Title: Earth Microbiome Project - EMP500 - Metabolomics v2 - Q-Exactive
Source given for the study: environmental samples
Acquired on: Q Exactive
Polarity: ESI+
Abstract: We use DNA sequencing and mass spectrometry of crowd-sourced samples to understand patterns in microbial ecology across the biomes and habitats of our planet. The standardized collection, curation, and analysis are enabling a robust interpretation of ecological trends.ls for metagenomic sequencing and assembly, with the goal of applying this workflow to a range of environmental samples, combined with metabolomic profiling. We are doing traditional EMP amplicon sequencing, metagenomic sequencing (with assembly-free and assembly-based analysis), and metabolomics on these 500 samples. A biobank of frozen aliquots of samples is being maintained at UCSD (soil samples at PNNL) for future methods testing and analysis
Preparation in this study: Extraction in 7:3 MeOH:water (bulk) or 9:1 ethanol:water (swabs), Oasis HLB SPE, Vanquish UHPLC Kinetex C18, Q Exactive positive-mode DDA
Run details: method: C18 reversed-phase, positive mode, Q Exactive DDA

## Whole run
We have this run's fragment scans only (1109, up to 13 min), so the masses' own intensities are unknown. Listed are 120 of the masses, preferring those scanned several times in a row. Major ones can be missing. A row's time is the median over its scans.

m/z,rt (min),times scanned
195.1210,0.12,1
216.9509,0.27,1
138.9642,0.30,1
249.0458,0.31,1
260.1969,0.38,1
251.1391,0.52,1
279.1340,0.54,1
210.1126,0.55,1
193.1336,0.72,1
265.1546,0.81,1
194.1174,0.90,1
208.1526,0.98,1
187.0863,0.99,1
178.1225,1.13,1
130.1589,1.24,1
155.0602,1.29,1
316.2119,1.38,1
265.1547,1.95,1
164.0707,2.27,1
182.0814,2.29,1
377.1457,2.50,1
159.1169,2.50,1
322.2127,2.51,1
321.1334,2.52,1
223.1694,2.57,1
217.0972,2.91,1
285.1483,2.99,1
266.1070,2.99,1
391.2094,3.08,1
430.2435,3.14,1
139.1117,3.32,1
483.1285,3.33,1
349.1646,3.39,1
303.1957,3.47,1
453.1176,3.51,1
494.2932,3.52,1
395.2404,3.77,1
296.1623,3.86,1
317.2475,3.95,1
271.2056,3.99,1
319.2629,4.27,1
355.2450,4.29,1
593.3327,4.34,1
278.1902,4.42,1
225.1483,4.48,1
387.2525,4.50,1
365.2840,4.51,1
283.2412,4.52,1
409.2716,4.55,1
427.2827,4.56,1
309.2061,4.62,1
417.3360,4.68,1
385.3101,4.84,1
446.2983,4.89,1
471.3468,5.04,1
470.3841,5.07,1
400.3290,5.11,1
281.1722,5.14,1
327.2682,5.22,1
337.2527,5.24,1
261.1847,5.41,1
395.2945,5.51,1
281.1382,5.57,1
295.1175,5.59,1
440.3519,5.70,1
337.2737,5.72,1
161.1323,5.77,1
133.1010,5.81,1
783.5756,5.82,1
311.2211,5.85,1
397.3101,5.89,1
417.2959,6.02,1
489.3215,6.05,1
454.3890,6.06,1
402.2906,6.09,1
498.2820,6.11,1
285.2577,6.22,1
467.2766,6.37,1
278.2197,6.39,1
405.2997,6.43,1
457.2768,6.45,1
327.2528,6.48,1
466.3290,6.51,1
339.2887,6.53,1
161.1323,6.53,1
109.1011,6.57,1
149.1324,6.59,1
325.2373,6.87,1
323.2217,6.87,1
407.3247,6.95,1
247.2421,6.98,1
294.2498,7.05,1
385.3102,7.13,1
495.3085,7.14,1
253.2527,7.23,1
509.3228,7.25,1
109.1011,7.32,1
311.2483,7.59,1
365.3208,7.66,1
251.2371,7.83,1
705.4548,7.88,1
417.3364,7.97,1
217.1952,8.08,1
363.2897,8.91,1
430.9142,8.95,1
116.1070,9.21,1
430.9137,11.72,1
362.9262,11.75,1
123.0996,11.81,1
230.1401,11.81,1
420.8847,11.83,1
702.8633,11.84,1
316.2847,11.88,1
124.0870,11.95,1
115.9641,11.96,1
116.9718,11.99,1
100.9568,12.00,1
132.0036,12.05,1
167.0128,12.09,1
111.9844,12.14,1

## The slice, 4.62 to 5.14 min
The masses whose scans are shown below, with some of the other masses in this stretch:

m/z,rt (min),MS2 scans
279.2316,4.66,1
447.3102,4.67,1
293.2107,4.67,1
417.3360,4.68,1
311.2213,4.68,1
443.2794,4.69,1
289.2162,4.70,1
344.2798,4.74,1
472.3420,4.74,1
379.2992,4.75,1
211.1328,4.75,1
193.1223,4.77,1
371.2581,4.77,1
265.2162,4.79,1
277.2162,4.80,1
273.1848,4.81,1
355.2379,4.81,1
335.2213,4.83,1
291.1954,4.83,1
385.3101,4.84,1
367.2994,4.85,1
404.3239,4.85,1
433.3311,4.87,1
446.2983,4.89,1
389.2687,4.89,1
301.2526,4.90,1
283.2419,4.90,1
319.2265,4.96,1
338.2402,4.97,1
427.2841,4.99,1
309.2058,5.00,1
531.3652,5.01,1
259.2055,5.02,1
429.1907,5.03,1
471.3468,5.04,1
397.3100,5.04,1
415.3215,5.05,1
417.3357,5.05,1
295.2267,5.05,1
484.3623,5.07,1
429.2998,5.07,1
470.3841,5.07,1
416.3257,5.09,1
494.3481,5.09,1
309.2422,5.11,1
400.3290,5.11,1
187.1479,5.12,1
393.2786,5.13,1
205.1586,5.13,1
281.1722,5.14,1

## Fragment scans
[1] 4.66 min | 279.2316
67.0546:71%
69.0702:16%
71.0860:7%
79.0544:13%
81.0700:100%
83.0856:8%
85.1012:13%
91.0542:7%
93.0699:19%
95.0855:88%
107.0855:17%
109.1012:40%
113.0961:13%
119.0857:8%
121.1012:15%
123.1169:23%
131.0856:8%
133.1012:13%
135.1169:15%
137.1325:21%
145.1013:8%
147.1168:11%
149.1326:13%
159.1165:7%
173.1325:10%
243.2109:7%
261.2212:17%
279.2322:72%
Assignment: Composition C18H31O2+; not identified further. (p = 1.00). Likely class: Fatty Acyls.
Peak assignments:
  67.0546: C5H7+
  69.0702: C5H9+
  71.0860: C5H11+
  79.0544: C6H7+
  81.0700: C6H9+ (C12H22O2 lost)
  83.0856: C6H11+ (C12H20O2 lost)
  85.1012: C6H13+ (C12H18O2 lost)
  91.0542: C7H7+ (C11H24O2 lost)
  93.0699: C7H9+ (C11H22O2 lost)
  95.0855: C7H11+ (C11H20O2 lost)
  107.0855: C8H11+ (C10H20O2 lost)
  109.1012: C8H13+ (C10H18O2 lost)
  113.0961: C7H13O+ (C11H18O lost)
  119.0857: C9H11+ (C9H20O2 lost)
  123.1169: C9H15+ (C9H16O2 lost)
  131.0856: C10H11+
  133.1012: C10H13+ (C8H18O2 lost)
  135.1169: C10H15+ (C8H16O2 lost)
  137.1325: C10H17+ (C8H14O2 lost)
  145.1013: C11H13+
  147.1168: C11H15+ (C7H16O2 lost)
  149.1326: C11H17+ (C7H14O2 lost)
  243.2109: C18H27+ (2 H2O lost)
  261.2212: C18H29O+ (H2O lost)
  279.2322: C18H31O2+ (precursor)

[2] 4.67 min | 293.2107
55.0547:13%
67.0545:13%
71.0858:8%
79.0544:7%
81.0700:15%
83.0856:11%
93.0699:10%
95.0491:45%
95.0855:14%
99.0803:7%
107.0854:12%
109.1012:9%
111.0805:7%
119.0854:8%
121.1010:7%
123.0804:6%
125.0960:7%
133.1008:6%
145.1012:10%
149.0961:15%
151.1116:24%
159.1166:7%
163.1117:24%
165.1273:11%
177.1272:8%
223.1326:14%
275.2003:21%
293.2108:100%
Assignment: Composition C18H29O3+; not identified further. (p = 1.00).
Peak assignments:
  55.0547: C4H7+
  67.0545: C5H7+
  71.0858: C5H11+
  79.0544: C6H7+
  81.0700: C6H9+
  83.0856: C6H11+
  93.0699: C7H9+
  95.0491: C6H7O+ (C12H22O2 lost)
  95.0855: C7H11+ (C11H18O3 lost)
  99.0803: C6H11O+ (C12H18O2 lost)
  107.0854: C8H11+ (C10H18O3 lost)
  109.1012: C8H13+ (C10H16O3 lost)
  111.0805: C7H11O+ (C11H18O2 lost)
  119.0854: C9H11+ (C9H18O3 lost)
  123.0804: C8H11O+ (C10H18O2 lost)
  125.0960: C8H13O+ (C10H16O2 lost)
  133.1008: C10H13+ (C8H16O3 lost)
  145.1012: C11H13+ (C7H16O3 lost)
  149.0961: C10H13O+ (C8H16O2 lost)
  151.1116: C10H15O+ (C8H14O2 lost)
  159.1166: C12H15+ (C6H14O3 lost)
  163.1117: C11H15O+ (C7H14O2 lost)
  165.1273: C11H17O+ (C7H12O2 lost)
  177.1272: C12H17O+ (C6H12O2 lost)
  223.1326: C13H19O3+ (C5H10 lost)
  275.2003: C18H27O2+ (H2O lost)
  293.2108: C18H29O3+ (precursor)

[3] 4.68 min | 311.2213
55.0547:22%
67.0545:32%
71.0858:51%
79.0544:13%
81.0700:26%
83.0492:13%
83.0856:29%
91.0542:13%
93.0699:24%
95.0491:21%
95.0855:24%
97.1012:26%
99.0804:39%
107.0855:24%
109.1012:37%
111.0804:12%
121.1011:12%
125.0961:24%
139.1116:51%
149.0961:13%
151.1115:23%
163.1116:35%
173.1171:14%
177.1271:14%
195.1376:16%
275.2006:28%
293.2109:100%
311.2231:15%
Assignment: Composition C18H31O4+; not identified further. (p = 1.00).
Peak assignments:
  55.0547: C4H7+
  67.0545: C5H7+
  71.0858: C5H11+
  79.0544: C6H7+
  81.0700: C6H9+
  83.0492: C5H7O+
  83.0856: C6H11+
  91.0542: C7H7+
  93.0699: C7H9+
  95.0491: C6H7O+
  95.0855: C7H11+
  97.1012: C7H13+
  99.0804: C6H11O+
  107.0855: C8H11+
  109.1012: C8H13+
  111.0804: C7H11O+
  125.0961: C8H13O+ (C10H18O3 lost)
  139.1116: C9H15O+ (C9H16O3 lost)
  149.0961: C10H13O+ (C8H18O3 lost)
  151.1115: C10H15O+ (C8H16O3 lost)
  163.1116: C11H15O+ (C7H16O3 lost)
  173.1171: C9H17O3+ (C9H14O lost)
  177.1271: C12H17O+ (C6H14O3 lost)
  195.1376: C12H19O2+ (C6H12O2 lost)
  275.2006: C18H27O2+ (2 H2O lost)
  293.2109: C18H29O3+ (H2O lost)
  311.2231: C18H31O4+ (precursor)

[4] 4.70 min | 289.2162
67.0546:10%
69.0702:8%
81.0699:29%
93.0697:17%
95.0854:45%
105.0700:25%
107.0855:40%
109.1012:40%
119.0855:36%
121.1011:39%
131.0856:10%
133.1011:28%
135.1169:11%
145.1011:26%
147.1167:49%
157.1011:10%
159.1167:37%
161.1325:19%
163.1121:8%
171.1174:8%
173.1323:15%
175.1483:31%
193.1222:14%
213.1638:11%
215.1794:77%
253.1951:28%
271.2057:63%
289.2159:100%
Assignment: Composition C19H29O2+; not identified further. (p = 1.00).
Peak assignments:
  67.0546: C5H7+
  69.0702: C5H9+
  81.0699: C6H9+
  93.0697: C7H9+ (C12H20O2 lost)
  95.0854: C7H11+ (C12H18O2 lost)
  105.0700: C8H9+ (C11H20O2 lost)
  107.0855: C8H11+ (C11H18O2 lost)
  109.1012: C8H13+ (C11H16O2 lost)
  119.0855: C9H11+ (C10H18O2 lost)
  131.0856: C10H11+ (C9H18O2 lost)
  133.1011: C10H13+ (C9H16O2 lost)
  135.1169: C10H15+ (C9H14O2 lost)
  145.1011: C11H13+ (C8H16O2 lost)
  147.1167: C11H15+ (C8H14O2 lost)
  157.1011: C12H13+ (C7H16O2 lost)
  159.1167: C12H15+ (C7H14O2 lost)
  161.1325: C12H17+ (C7H12O2 lost)
  163.1121: C11H15O+ (C8H14O lost)
  171.1174: C13H15+ (C6H14O2 lost)
  173.1323: C13H17+ (C6H12O2 lost)
  175.1483: C13H19+ (C6H10O2 lost)
  193.1222: C12H17O2+ (C7H12 lost)
  213.1638: C16H21+ (C3H8O2 lost)
  215.1794: C16H23+ (C3H6O2 lost)
  253.1951: C19H25+ (2 H2O lost)
  271.2057: C19H27O+ (H2O lost)
  289.2159: C19H29O2+ (precursor)

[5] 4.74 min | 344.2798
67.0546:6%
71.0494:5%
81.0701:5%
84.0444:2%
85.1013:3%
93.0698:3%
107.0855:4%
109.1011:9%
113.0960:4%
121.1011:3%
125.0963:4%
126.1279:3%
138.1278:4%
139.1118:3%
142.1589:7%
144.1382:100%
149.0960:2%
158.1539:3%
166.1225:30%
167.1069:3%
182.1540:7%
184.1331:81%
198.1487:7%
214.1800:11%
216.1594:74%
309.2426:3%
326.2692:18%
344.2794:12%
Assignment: Composition C19H38NO4+; not identified further. (p = 0.92).
Peak assignments:
  67.0546: C5H7+
  71.0494: C4H7O+
  81.0701: C6H9+
  109.1011: C8H13+
  113.0960: C7H13O+
  125.0963: C8H13O+
  142.1589: C9H20N+
  144.1382: C8H18NO+
  166.1225: C10H16NO+
  182.1540: C11H20NO+ (C8H18O3 lost)
  184.1331: C10H18NO2+ (C9H20O2 lost)
  198.1487: C11H20NO2+ (C8H18O2 lost)
  214.1800: C12H24NO2+ (C7H14O2 lost)
  216.1594: C11H22NO3+ (C8H16O lost)
  326.2692: C19H36NO3+ (H2O lost)
  344.2794: C19H38NO4+ (precursor)

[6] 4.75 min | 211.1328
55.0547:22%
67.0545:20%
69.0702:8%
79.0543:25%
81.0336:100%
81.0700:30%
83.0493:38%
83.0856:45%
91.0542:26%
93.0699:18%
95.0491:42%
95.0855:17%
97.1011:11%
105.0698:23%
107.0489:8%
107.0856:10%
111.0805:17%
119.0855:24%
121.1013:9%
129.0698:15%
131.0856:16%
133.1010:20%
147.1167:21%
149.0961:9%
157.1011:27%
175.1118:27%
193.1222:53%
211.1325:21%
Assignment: Composition C12H19O3+; not identified further. (p = 1.00).
Peak assignments:
  55.0547: C4H7+ (C8H12O3 lost)
  67.0545: C5H7+ (C7H12O3 lost)
  69.0702: C5H9+ (C7H10O3 lost)
  79.0543: C6H7+ (C6H12O3 lost)
  81.0336: C5H5O+ (C7H14O2 lost)
  81.0700: C6H9+ (C6H10O3 lost)
  83.0493: C5H7O+ (C7H12O2 lost)
  83.0856: C6H11+ (C6H8O3 lost)
  91.0542: C7H7+ (C5H12O3 lost)
  93.0699: C7H9+ (C5H10O3 lost)
  95.0491: C6H7O+ (C6H12O2 lost)
  95.0855: C7H11+ (C5H8O3 lost)
  97.1011: C7H13+ (C5H6O3 lost)
  105.0698: C8H9+ (C4H10O3 lost)
  107.0489: C7H7O+ (C5H12O2 lost)
  107.0856: C8H11+ (C4H8O3 lost)
  111.0805: C7H11O+ (C5H8O2 lost)
  119.0855: C9H11+ (C3H8O3 lost)
  129.0698: C10H9+
  131.0856: C10H11+
  133.1010: C10H13+ (C2H6O3 lost)
  147.1167: C11H15+ (CH2O2 + H2O lost)
  149.0961: C10H13O+ (C2H6O2 lost)
  157.1011: C12H13+ (3 H2O lost)
  175.1118: C12H15O+ (2 H2O lost)
  193.1222: C12H17O2+ (H2O lost)
  211.1325: C12H19O3+ (precursor)

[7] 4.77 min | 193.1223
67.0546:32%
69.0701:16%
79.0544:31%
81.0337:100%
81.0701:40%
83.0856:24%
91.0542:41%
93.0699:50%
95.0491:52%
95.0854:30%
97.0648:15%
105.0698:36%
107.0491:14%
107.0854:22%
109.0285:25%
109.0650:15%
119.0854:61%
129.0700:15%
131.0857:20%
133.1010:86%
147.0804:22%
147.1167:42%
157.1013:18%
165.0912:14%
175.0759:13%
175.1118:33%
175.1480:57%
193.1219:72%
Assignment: Composition C12H17O2+; not identified further. (p = 1.00).
Peak assignments:
  67.0546: C5H7+ (C7H10O2 lost)
  69.0701: C5H9+ (C7H8O2 lost)
  79.0544: C6H7+ (C6H10O2 lost)
  81.0337: C5H5O+ (C7H12O lost)
  81.0701: C6H9+ (C6H8O2 lost)
  83.0856: C6H11+ (C6H6O2 lost)
  91.0542: C7H7+ (C5H10O2 lost)
  93.0699: C7H9+ (C5H8O2 lost)
  95.0491: C6H7O+ (C6H10O lost)
  95.0854: C7H11+ (C5H6O2 lost)
  97.0648: C6H9O+ (C6H8O lost)
  105.0698: C8H9+ (C4H8O2 lost)
  107.0491: C7H7O+ (C5H10O lost)
  107.0854: C8H11+ (C4H6O2 lost)
  109.0285: C6H5O2+ (C6H12 lost)
  109.0650: C7H9O+ (C5H8O lost)
  119.0854: C9H11+ (C3H6O2 lost)
  129.0700: C10H9+
  131.0857: C10H11+ (C2H6O2 lost)
  133.1010: C10H13+ (C2H4O2 lost)
  147.0804: C10H11O+ (C2H6O lost)
  147.1167: C11H15+ (CH2O2 lost)
  157.1013: C12H13+ (2 H2O lost)
  165.0912: C10H13O2+ (C2H4 lost)
  175.1118: C12H15O+ (H2O lost)
  193.1219: C12H17O2+ (precursor)

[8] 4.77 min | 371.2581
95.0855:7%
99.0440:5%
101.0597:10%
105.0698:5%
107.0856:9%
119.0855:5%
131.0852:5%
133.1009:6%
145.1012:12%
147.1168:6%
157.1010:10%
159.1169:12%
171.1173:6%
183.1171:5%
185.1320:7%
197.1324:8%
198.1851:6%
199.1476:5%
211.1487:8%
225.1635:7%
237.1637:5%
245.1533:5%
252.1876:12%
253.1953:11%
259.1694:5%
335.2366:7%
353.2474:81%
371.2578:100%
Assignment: Composition C24H35O3+; not identified further. (p = 1.00). Likely class: Steroids and steroid derivatives.
Peak assignments:
  95.0855: C7H11+
  99.0440: C5H7O2+
  101.0597: C5H9O2+
  105.0698: C8H9+
  107.0856: C8H11+
  119.0855: C9H11+
  131.0852: C10H11+
  133.1009: C10H13+
  145.1012: C11H13+
  147.1168: C11H15+
  157.1010: C12H13+
  159.1169: C12H15+
  171.1173: C13H15+
  183.1171: C14H15+ (C10H20O3 lost)
  185.1320: C14H17+ (C10H18O3 lost)
  197.1324: C15H17+ (C9H18O3 lost)
  199.1476: C15H19+ (C9H16O3 lost)
  211.1487: C16H19+ (C8H16O3 lost)
  225.1635: C17H21+ (C7H14O3 lost)
  237.1637: C18H21+ (C6H14O3 lost)
  245.1533: C16H21O2+ (C8H14O lost)
  252.1876: C19H24+•
  253.1953: C19H25+ (C5H10O3 lost)
  259.1694: C17H23O2+ (C7H12O lost)
  335.2366: C24H31O+ (2 H2O lost)
  353.2474: C24H33O2+ (H2O lost)
  371.2578: C24H35O3+ (precursor)

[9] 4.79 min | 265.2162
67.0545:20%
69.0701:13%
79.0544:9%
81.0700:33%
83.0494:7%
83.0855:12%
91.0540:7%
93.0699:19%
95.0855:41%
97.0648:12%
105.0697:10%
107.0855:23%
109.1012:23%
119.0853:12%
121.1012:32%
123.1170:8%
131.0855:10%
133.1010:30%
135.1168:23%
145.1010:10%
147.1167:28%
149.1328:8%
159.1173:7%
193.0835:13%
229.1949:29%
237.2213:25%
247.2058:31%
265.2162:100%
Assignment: Composition C17H29O2+; not identified further. (p = 0.99).
Peak assignments:
  67.0545: C5H7+ (C12H22O2 lost)
  69.0701: C5H9+ (C12H20O2 lost)
  79.0544: C6H7+ (C11H22O2 lost)
  81.0700: C6H9+ (C11H20O2 lost)
  83.0494: C5H7O+ (C12H22O lost)
  83.0855: C6H11+ (C11H18O2 lost)
  91.0540: C7H7+ (C10H22O2 lost)
  93.0699: C7H9+ (C10H20O2 lost)
  95.0855: C7H11+ (C10H18O2 lost)
  97.0648: C6H9O+ (C11H20O lost)
  105.0697: C8H9+ (C9H20O2 lost)
  107.0855: C8H11+ (C9H18O2 lost)
  109.1012: C8H13+ (C9H16O2 lost)
  119.0853: C9H11+ (C8H18O2 lost)
  123.1170: C9H15+ (C8H14O2 lost)
  131.0855: C10H11+
  133.1010: C10H13+ (C7H16O2 lost)
  135.1168: C10H15+ (C7H14O2 lost)
  145.1010: C11H13+
  147.1167: C11H15+ (C6H14O2 lost)
  149.1328: C11H17+ (C6H12O2 lost)
  229.1949: C17H25+ (2 H2O lost)
  237.2213: C16H29O+ (CO lost)
  247.2058: C17H27O+ (H2O lost)
  265.2162: C17H29O2+ (precursor)

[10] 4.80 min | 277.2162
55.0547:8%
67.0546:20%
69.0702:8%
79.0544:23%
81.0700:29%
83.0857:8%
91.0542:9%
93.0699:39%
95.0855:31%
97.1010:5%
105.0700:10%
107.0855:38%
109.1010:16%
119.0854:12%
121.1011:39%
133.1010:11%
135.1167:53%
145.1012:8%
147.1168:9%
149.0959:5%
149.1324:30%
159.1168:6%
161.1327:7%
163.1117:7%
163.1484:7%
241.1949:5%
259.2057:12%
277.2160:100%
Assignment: Composition C18H29O2+; not identified further. (p = 1.00).
Peak assignments:
  55.0547: C4H7+
  67.0546: C5H7+
  69.0702: C5H9+
  79.0544: C6H7+ (C12H22O2 lost)
  81.0700: C6H9+ (C12H20O2 lost)
  83.0857: C6H11+ (C12H18O2 lost)
  91.0542: C7H7+ (C11H22O2 lost)
  93.0699: C7H9+ (C11H20O2 lost)
  95.0855: C7H11+ (C11H18O2 lost)
  97.1010: C7H13+ (C11H16O2 lost)
  105.0700: C8H9+ (C10H20O2 lost)
  107.0855: C8H11+ (C10H18O2 lost)
  109.1010: C8H13+ (C10H16O2 lost)
  119.0854: C9H11+ (C9H18O2 lost)
  133.1010: C10H13+ (C8H16O2 lost)
  135.1167: C10H15+ (C8H14O2 lost)
  145.1012: C11H13+ (C7H16O2 lost)
  147.1168: C11H15+ (C7H14O2 lost)
  149.0959: C10H13O+ (C8H16O lost)
  149.1324: C11H17+ (C7H12O2 lost)
  159.1168: C12H15+ (C6H14O2 lost)
  161.1327: C12H17+ (C6H12O2 lost)
  163.1117: C11H15O+ (C7H14O lost)
  163.1484: C12H19+ (C6H10O2 lost)
  241.1949: C18H25+ (2 H2O lost)
  259.2057: C18H27O+ (H2O lost)
  277.2160: C18H29O2+ (precursor)

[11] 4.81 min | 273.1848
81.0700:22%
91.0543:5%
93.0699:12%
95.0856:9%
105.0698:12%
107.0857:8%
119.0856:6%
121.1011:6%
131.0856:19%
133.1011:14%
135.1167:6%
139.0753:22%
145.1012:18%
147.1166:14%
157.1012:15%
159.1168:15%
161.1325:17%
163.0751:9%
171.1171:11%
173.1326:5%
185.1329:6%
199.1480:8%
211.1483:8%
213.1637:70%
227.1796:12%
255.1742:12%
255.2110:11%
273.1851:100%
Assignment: Composition C18H25O2+; not identified further. (p = 1.00).
Peak assignments:
  81.0700: C6H9+ (C12H16O2 lost)
  91.0543: C7H7+ (C11H18O2 lost)
  93.0699: C7H9+ (C11H16O2 lost)
  95.0856: C7H11+ (C11H14O2 lost)
  105.0698: C8H9+ (C10H16O2 lost)
  107.0857: C8H11+ (C10H14O2 lost)
  119.0856: C9H11+ (C9H14O2 lost)
  131.0856: C10H11+ (C8H14O2 lost)
  133.1011: C10H13+ (C8H12O2 lost)
  135.1167: C10H15+ (C8H10O2 lost)
  139.0753: C8H11O2+ (C10H14 lost)
  145.1012: C11H13+ (C7H12O2 lost)
  147.1166: C11H15+ (C7H10O2 lost)
  157.1012: C12H13+ (C6H12O2 lost)
  159.1168: C12H15+ (C6H10O2 lost)
  161.1325: C12H17+ (C6H8O2 lost)
  163.0751: C10H11O2+ (C8H14 lost)
  171.1171: C13H15+ (C5H10O2 lost)
  173.1326: C13H17+ (C5H8O2 lost)
  185.1329: C14H17+ (C4H8O2 lost)
  199.1480: C15H19+ (C3H6O2 lost)
  211.1483: C16H19+ (C2H6O2 lost)
  213.1637: C16H21+ (C2H4O2 lost)
  227.1796: C17H23+ (CH2O2 lost)
  255.1742: C18H23O+ (H2O lost)
  273.1851: C18H25O2+ (precursor)

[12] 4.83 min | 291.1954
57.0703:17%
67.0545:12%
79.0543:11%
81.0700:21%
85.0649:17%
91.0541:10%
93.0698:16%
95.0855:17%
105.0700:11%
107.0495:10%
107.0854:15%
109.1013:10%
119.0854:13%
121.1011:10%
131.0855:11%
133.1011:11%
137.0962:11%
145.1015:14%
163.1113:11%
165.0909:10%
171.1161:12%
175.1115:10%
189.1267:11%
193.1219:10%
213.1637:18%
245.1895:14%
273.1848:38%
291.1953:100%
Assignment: Composition C18H27O3+; not identified further. (p = 1.00).
Peak assignments:
  57.0703: C4H9+
  67.0545: C5H7+
  79.0543: C6H7+
  81.0700: C6H9+
  85.0649: C5H9O+
  91.0541: C7H7+
  93.0698: C7H9+ (C11H18O3 lost)
  95.0855: C7H11+ (C11H16O3 lost)
  105.0700: C8H9+ (C10H18O3 lost)
  107.0495: C7H7O+ (C11H20O2 lost)
  107.0854: C8H11+ (C10H16O3 lost)
  109.1013: C8H13+ (C10H14O3 lost)
  119.0854: C9H11+ (C9H16O3 lost)
  131.0855: C10H11+ (C8H16O3 lost)
  133.1011: C10H13+ (C8H14O3 lost)
  137.0962: C9H13O+ (C9H14O2 lost)
  145.1015: C11H13+ (C7H14O3 lost)
  163.1113: C11H15O+ (C7H12O2 lost)
  165.0909: C10H13O2+ (C8H14O lost)
  171.1161: C13H15+ (C5H12O3 lost)
  175.1115: C12H15O+ (C6H12O2 lost)
  189.1267: C13H17O+ (C5H10O2 lost)
  193.1219: C12H17O2+ (C6H10O lost)
  213.1637: C16H21+ (C2H6O3 lost)
  245.1895: C17H25O+ (CH2O2 lost)
  273.1848: C18H25O2+ (H2O lost)
  291.1953: C18H27O3+ (precursor)

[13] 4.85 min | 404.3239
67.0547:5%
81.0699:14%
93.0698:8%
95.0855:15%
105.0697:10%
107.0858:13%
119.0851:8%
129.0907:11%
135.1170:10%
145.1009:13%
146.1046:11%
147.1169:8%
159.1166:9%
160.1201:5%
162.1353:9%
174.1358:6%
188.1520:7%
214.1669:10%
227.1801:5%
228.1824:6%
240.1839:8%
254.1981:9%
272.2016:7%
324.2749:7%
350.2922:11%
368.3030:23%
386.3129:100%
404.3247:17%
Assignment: Composition C26H43O3+; not identified further. What was isolated is the M+1 isotope of that ion.

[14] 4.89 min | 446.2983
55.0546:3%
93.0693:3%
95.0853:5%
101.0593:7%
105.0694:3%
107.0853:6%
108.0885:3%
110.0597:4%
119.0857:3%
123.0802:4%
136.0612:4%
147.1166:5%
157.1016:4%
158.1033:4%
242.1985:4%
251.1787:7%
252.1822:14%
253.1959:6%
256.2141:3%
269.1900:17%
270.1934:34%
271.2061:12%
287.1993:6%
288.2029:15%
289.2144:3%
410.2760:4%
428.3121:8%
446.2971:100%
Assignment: Precursor loses 2 H2O to 410.2760. Low-mass fragments fit 157.1016 C12H13+, 147.1166 C11H15+, 123.0802 C8H11O+, 119.0857 C9H11+, 110.0597 C6H8NO+, 107.0853 C8H11+, 105.0694 C8H9+, 101.0593 C5H9O2+, 95.0853 C7H11+, 93.0693 C7H9+, 55.0546 C4H7+. Formula: undetermined. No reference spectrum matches.

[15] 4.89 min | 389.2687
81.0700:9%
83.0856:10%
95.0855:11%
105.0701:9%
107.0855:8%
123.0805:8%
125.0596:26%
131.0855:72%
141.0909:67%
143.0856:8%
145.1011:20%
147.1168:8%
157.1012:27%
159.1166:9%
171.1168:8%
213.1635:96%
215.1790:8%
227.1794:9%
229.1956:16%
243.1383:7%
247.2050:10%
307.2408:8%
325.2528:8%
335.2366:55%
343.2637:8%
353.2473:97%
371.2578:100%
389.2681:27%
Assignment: Composition C24H37O4+; not identified further. (p = 1.00). Likely class: Steroids and steroid derivatives.
Peak assignments:
  81.0700: C6H9+
  83.0856: C6H11+
  95.0855: C7H11+
  105.0701: C8H9+
  107.0855: C8H11+
  123.0805: C8H11O+
  125.0596: C7H9O2+
  131.0855: C10H11+
  141.0909: C8H13O2+
  143.0856: C11H11+
  145.1011: C11H13+
  147.1168: C11H15+
  157.1012: C12H13+
  159.1166: C12H15+
  171.1168: C13H15+
  213.1635: C16H21+ (C8H16O4 lost)
  215.1790: C16H23+ (C8H14O4 lost)
  227.1794: C17H23+ (C7H14O4 lost)
  229.1956: C17H25+ (C7H12O4 lost)
  243.1383: C16H19O2+ (C8H18O2 lost)
  247.2050: C17H27O+ (C7H10O3 lost)
  325.2528: C23H33O+ (CH2O2 + H2O lost)
  335.2366: C24H31O+ (3 H2O lost)
  343.2637: C23H35O2+ (CH2O2 lost)
  353.2473: C24H33O2+ (2 H2O lost)
  371.2578: C24H35O3+ (H2O lost)
  389.2681: C24H37O4+ (precursor)
Possible structures (probability):
  CC(CCC(=O)O)C1CCC2C3CCC4CCC(=O)C(=O)C4(C)C3CCC12C as [M+H]+, p=0.15
  CC(CCC(=O)O)C1CCC2C3CCC4CC(=O)C(=O)CC4(C)C3CCC12C as [M+H]+, p=0.06
  3beta-Hydroxy-7-oxochol-5-en-24-oic Acid, CC(CCC(=O)O)C1CCC2C3C(=O)C=C4CC(O)CCC4(C)C3CCC12C as [M+H]+, p=0.04
  CC(CCC(=O)O)C1CCC2C3C(=O)C(O)C4CC(O)CCC4(C)C3CCC12C as [M+H-H2O]+, p=0.04
  9(11),(5beta)-Cholenic acid-3alpha-ol-12-one, CC(CCC(=O)O)C1CCC2C3CCC4CC(O)CCC4(C)C3=CC(=O)C12C as [M+H]+, p=0.04
  other, p=0.67

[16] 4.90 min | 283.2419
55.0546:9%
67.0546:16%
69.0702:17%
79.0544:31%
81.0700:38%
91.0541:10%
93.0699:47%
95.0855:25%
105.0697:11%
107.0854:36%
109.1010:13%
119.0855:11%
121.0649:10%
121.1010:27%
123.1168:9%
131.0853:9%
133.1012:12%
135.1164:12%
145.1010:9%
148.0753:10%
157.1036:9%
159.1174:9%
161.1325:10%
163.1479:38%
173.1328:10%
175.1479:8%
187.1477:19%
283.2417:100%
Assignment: Composition C21H31+; not identified further. This scan alone may not settle the call. (p = 0.91).
Peak assignments:
  55.0546: C4H7+
  67.0546: C5H7+
  69.0702: C5H9+
  79.0544: C6H7+
  81.0700: C6H9+
  91.0541: C7H7+ (C14H24 lost)
  93.0699: C7H9+ (C14H22 lost)
  95.0855: C7H11+ (C14H20 lost)
  105.0697: C8H9+ (C13H22 lost)
  107.0854: C8H11+ (C13H20 lost)
  109.1010: C8H13+ (C13H18 lost)
  119.0855: C9H11+ (C12H20 lost)
  123.1168: C9H15+ (C12H16 lost)
  131.0853: C10H11+ (C11H20 lost)
  133.1012: C10H13+ (C11H18 lost)
  135.1164: C10H15+ (C11H16 lost)
  145.1010: C11H13+ (C10H18 lost)
  159.1174: C12H15+ (C9H16 lost)
  161.1325: C12H17+ (C9H14 lost)
  163.1479: C12H19+ (C9H12 lost)
  173.1328: C13H17+ (C8H14 lost)
  175.1479: C13H19+ (C8H12 lost)
  187.1477: C14H19+ (C7H12 lost)
  283.2417: C21H31+ (precursor)
Possible structures for C21H34O2 [M+H-2H2O]+ (probability):
  C=CC1CCC2C3C(O)CC4CC(O)CCC4(C)C3CCC12C, p=0.13
  C=CC1CCC2C3CCC4CC(O)CCC4(C)C3CC(O)C12C, p=0.07
  other, p=0.80

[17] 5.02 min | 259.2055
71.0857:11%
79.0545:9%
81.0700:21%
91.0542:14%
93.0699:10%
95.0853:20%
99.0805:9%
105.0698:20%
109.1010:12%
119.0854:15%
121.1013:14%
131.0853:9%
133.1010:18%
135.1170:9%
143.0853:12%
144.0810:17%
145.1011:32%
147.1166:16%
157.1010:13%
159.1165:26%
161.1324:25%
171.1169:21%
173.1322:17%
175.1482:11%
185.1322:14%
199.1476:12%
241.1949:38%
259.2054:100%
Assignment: Composition C18H27O+; not identified further. (p = 1.00). Likely class: Fatty Acyls.
Peak assignments:
  71.0857: C5H11+ (C13H16O lost)
  79.0545: C6H7+ (C12H20O lost)
  81.0700: C6H9+ (C12H18O lost)
  91.0542: C7H7+ (C11H20O lost)
  93.0699: C7H9+ (C11H18O lost)
  95.0853: C7H11+ (C11H16O lost)
  99.0805: C6H11O+ (C12H16 lost)
  105.0698: C8H9+ (C10H18O lost)
  109.1010: C8H13+ (C10H14O lost)
  119.0854: C9H11+ (C9H16O lost)
  131.0853: C10H11+ (C8H16O lost)
  133.1010: C10H13+ (C8H14O lost)
  135.1170: C10H15+ (C8H12O lost)
  143.0853: C11H11+ (C7H16O lost)
  145.1011: C11H13+ (C7H14O lost)
  147.1166: C11H15+ (C7H12O lost)
  157.1010: C12H13+ (C6H14O lost)
  159.1165: C12H15+ (C6H12O lost)
  161.1324: C12H17+ (C6H10O lost)
  171.1169: C13H15+ (C5H12O lost)
  173.1322: C13H17+ (C5H10O lost)
  175.1482: C13H19+ (C5H8O lost)
  185.1322: C14H17+ (C4H10O lost)
  199.1476: C15H19+ (C3H8O lost)
  241.1949: C18H25+ (H2O lost)
  259.2054: C18H27O+ (precursor)

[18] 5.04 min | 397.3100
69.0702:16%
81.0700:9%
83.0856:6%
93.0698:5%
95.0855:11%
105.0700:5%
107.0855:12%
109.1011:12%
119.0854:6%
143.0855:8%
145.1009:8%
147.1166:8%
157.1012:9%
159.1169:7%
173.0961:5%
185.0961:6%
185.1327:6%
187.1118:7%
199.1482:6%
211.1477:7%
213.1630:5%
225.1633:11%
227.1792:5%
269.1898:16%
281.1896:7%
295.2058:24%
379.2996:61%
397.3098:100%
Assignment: Composition C27H41O2+; not identified further. (p = 0.99). Likely class: Steroids and steroid derivatives.
Peak assignments:
  69.0702: C5H9+
  81.0700: C6H9+
  83.0856: C6H11+
  93.0698: C7H9+
  95.0855: C7H11+
  105.0700: C8H9+
  107.0855: C8H11+
  109.1011: C8H13+
  119.0854: C9H11+
  143.0855: C11H11+
  145.1009: C11H13+
  147.1166: C11H15+
  157.1012: C12H13+
  159.1169: C12H15+
  173.0961: C12H13O+
  185.0961: C13H13O+
  185.1327: C14H17+
  187.1118: C13H15O+
  199.1482: C15H19+ (C12H22O2 lost)
  211.1477: C16H19+ (C11H22O2 lost)
  213.1630: C16H21+ (C11H20O2 lost)
  225.1633: C17H21+ (C10H20O2 lost)
  227.1792: C17H23+ (C10H18O2 lost)
  269.1898: C19H25O+ (C8H16O lost)
  281.1896: C20H25O+ (C7H16O lost)
  295.2058: C21H27O+ (C6H14O lost)
  379.2996: C27H39O+ (H2O lost)
  397.3098: C27H41O2+ (precursor)

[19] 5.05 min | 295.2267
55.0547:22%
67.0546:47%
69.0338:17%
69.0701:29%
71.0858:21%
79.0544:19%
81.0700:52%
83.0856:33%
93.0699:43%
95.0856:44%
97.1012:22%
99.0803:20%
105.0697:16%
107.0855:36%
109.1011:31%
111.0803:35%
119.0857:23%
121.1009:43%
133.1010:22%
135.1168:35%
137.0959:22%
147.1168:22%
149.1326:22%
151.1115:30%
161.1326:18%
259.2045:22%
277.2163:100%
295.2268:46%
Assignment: Composition C18H31O3+; not identified further. (p = 1.00).
Peak assignments:
  55.0547: C4H7+
  67.0546: C5H7+
  69.0338: C4H5O+
  69.0701: C5H9+
  71.0858: C5H11+
  79.0544: C6H7+
  81.0700: C6H9+
  83.0856: C6H11+
  93.0699: C7H9+
  95.0856: C7H11+
  97.1012: C7H13+ (C11H18O3 lost)
  99.0803: C6H11O+ (C12H20O2 lost)
  105.0697: C8H9+ (C10H22O3 lost)
  107.0855: C8H11+ (C10H20O3 lost)
  109.1011: C8H13+ (C10H18O3 lost)
  111.0803: C7H11O+ (C11H20O2 lost)
  119.0857: C9H11+ (C9H20O3 lost)
  133.1010: C10H13+ (C8H18O3 lost)
  135.1168: C10H15+ (C8H16O3 lost)
  137.0959: C9H13O+ (C9H18O2 lost)
  147.1168: C11H15+ (C7H16O3 lost)
  149.1326: C11H17+ (C7H14O3 lost)
  151.1115: C10H15O+ (C8H16O2 lost)
  161.1326: C12H17+ (C6H14O3 lost)
  277.2163: C18H29O2+ (H2O lost)
  295.2268: C18H31O3+ (precursor)

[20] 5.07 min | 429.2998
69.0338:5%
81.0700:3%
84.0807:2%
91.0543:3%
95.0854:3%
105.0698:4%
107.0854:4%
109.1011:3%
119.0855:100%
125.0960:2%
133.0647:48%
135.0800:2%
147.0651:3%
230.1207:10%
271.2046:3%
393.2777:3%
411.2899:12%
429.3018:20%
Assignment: Composition C27H41O4+; not identified further. (p = 1.00).
Peak assignments:
  69.0338: C4H5O+
  119.0855: C9H11+
  133.0647: C9H9O+
  411.2899: C27H39O3+ (H2O lost)
  429.3018: C27H41O4+ (precursor)

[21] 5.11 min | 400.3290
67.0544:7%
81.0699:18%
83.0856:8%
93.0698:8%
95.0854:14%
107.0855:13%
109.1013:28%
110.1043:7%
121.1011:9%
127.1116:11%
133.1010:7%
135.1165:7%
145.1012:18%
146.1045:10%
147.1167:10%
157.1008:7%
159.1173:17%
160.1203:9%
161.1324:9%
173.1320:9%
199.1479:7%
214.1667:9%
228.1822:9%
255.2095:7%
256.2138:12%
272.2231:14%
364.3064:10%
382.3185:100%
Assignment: Composition C27H43O2+; not identified further. What was isolated is the M+1 isotope of that ion.

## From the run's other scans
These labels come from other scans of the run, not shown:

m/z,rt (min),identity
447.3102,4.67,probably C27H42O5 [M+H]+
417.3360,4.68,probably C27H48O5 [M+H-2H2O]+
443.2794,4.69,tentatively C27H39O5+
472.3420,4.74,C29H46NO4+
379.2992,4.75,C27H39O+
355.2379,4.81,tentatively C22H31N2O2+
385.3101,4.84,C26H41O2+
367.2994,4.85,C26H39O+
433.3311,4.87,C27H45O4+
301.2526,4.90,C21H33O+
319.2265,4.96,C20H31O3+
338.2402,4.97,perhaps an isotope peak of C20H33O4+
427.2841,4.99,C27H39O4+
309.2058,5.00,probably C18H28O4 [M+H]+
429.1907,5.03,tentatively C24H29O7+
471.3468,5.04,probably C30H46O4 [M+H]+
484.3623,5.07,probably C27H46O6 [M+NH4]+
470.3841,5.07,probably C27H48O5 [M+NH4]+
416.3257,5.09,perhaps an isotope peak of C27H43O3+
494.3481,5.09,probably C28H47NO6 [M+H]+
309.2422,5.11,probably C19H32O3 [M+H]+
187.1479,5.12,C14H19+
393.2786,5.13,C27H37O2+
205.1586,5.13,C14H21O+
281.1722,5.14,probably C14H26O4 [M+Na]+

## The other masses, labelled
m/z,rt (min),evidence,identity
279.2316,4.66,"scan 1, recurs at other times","C18H31O2+ (perhaps background, or a peak's tail)"
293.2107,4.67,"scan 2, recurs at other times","C18H29O3+ (perhaps background, or a peak's tail)"
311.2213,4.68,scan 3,C18H31O4+
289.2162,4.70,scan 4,C19H29O2+
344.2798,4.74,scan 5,C19H38NO4+
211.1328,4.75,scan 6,C12H19O3+
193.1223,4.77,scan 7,C12H17O2+
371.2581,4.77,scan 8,C24H35O3+
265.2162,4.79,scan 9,C17H29O2+
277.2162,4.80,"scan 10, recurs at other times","C18H29O2+ (perhaps background, or a peak's tail)"
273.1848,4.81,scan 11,C18H25O2+
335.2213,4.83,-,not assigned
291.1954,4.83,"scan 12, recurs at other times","C18H27O3+ (perhaps background, or a peak's tail)"
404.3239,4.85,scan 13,perhaps an isotope peak of C26H43O3+
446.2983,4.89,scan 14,not assigned
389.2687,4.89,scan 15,C24H37O4+
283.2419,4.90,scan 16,probably C21H31+
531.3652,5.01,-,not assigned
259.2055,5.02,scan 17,C18H27O+
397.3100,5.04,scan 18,C27H41O2+
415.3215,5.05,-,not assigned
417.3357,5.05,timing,probably [M+H-2H2O]+ of the molecule that gives 470.3841 (C27H48O5)
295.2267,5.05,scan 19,C18H31O3+
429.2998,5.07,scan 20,C27H41O4+
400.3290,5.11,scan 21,perhaps an isotope peak of C27H43O2+

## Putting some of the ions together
- At 5.07 min, 2 masses probably come from one molecule, C27H48O5: 470.3841 [M+NH4]+ and 417.3357 [M+H-2H2O]+.